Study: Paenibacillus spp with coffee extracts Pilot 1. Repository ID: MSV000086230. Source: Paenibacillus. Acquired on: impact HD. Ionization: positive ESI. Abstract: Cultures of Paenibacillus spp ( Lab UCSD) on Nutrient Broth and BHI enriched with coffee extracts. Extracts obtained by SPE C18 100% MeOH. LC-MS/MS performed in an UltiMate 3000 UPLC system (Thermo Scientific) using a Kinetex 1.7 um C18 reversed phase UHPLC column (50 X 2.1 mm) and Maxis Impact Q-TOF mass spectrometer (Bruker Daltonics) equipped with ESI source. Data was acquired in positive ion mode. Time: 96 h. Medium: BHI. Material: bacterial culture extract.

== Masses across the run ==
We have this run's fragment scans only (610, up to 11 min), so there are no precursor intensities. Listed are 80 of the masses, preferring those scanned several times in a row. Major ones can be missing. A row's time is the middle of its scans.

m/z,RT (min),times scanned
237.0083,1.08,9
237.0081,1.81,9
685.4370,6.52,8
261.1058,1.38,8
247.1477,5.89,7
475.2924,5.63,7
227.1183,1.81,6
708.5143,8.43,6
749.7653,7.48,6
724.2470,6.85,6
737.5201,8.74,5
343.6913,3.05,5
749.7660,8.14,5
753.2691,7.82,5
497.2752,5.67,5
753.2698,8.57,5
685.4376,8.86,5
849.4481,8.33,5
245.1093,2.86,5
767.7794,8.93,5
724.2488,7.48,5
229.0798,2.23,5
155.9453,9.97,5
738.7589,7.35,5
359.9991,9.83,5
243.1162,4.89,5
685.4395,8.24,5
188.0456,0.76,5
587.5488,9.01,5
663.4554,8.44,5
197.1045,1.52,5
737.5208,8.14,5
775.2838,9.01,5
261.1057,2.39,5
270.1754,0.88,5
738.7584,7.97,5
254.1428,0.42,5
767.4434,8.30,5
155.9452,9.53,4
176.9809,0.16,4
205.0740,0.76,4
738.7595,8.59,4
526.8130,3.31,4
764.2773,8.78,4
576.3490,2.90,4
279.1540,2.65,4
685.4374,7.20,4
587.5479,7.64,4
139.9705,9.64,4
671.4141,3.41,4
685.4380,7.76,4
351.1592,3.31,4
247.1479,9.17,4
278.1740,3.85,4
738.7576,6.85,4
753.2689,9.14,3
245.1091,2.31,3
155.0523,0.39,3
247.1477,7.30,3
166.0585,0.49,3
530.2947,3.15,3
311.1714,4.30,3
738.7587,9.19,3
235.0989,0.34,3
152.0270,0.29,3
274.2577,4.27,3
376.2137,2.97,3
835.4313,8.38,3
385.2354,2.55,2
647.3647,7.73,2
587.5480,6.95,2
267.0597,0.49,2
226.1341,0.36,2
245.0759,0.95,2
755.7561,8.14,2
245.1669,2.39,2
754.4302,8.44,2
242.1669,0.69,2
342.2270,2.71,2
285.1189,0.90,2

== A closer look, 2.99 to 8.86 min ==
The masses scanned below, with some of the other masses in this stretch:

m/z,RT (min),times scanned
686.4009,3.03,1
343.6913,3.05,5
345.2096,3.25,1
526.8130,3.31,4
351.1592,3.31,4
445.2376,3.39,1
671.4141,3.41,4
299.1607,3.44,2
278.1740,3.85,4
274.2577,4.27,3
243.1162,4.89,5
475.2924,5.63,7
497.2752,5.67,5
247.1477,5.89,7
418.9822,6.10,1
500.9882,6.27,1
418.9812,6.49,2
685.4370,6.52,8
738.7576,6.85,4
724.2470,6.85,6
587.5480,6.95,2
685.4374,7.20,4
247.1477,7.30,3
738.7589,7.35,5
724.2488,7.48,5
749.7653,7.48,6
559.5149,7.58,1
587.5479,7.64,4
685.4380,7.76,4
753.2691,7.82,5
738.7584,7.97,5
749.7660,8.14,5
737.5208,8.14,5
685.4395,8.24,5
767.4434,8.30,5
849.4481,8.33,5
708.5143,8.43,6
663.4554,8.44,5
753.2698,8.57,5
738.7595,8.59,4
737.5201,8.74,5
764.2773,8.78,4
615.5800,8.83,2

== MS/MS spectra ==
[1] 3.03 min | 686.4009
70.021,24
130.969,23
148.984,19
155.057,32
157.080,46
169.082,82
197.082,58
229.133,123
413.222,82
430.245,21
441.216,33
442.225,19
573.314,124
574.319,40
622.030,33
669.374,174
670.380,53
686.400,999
Losses from the precursor: NH3 to 669.374.

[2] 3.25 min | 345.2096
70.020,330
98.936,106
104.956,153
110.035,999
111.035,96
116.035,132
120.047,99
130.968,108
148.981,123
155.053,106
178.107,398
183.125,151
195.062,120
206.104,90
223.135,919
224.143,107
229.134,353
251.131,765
By mass alone: 116.035 C4H6NO3+, 110.035 C4H4N3O+.

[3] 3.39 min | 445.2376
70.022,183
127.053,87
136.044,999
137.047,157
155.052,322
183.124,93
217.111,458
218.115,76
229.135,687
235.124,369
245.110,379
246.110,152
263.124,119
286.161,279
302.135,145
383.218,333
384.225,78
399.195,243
Likely magnesium adduct ion: MgC17H38N2O8Na+.

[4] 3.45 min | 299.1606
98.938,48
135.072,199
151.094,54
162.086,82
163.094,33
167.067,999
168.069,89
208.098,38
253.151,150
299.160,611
Ranked ion formulas (unconfirmed): C14H23N2O5+ 0.26.

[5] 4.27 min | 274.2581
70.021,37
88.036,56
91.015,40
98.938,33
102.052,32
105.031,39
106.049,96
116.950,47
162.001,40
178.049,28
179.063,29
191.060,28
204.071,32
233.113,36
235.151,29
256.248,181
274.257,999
Losses from the precursor: H2O to 256.248.

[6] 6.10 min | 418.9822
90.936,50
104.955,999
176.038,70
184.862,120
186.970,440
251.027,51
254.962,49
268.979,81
Likely inorganic or metal-containing ion.

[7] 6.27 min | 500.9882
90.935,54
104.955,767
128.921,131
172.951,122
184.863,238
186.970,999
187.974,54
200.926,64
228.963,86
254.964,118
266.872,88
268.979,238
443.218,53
Likely inorganic or metal-containing ion.

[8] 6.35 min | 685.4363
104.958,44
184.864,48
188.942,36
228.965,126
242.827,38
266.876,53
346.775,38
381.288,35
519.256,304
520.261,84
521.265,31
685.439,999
The ion is C42H63NaO4P+. This ion alone may not settle the call.

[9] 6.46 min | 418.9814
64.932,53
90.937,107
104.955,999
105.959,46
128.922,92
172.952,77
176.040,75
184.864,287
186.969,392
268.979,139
Likely inorganic or metal-containing ion.

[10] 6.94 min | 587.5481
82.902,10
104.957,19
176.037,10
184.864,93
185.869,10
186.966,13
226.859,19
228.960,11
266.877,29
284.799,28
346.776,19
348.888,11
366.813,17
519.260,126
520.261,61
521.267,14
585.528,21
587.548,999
Likely inorganic or metal-containing ion. This scan alone may not settle the call.

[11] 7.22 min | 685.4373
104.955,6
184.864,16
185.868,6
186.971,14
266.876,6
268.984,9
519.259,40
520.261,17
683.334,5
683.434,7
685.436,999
Tentative composition C42H63NaO4P+. This ion alone may not settle the call.

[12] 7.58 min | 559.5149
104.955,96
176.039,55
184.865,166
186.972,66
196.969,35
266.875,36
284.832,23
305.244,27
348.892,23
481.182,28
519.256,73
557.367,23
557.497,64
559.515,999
Likely inorganic or metal-containing ion.

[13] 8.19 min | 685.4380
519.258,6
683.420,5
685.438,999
The ion is C42H63NaO4P+. This ion alone may not settle the call.

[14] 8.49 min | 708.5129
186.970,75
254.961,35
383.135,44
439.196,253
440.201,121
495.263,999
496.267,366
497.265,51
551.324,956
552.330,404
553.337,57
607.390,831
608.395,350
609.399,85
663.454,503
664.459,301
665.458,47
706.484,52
Losses from the precursor: C2H7N to 663.454. Ranked ion formulas (unconfirmed): C37H76NO7P2+ 0.11.

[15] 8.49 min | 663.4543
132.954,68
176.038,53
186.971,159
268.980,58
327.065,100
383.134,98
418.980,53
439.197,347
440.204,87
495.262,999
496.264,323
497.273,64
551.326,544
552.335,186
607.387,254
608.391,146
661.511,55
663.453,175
Tentative composition C42H64O4P+. The call may need more than this one scan.

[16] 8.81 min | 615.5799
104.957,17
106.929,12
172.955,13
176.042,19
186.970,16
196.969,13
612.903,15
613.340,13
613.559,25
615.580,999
Likely inorganic or metal-containing ion.

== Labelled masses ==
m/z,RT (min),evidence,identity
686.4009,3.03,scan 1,no label
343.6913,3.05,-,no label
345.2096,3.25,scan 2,no label
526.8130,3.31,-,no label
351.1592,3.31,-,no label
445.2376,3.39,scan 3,probably a magnesium adduct ion
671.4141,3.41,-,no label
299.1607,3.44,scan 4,no label
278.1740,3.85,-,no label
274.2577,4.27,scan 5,no label
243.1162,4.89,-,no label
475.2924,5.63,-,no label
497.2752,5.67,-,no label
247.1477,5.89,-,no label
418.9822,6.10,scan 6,probably an inorganic or metal-containing ion
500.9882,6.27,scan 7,probably an inorganic or metal-containing ion
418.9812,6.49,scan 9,probably an inorganic or metal-containing ion
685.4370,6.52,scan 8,probably C42H63NaO4P+
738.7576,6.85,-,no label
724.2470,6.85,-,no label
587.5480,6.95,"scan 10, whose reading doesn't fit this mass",no label
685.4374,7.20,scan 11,tentatively C42H63NaO4P+
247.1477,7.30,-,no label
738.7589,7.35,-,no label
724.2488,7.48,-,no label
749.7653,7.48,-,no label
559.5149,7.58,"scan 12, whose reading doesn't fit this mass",no label
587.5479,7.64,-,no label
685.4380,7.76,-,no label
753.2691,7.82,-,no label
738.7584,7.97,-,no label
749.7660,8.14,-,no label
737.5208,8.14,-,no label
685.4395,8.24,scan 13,probably C42H63NaO4P+
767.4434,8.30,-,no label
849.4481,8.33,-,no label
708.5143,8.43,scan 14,no label
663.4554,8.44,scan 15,tentatively C42H64O4P+
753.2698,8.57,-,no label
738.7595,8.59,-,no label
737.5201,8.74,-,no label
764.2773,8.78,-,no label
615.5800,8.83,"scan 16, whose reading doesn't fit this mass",no label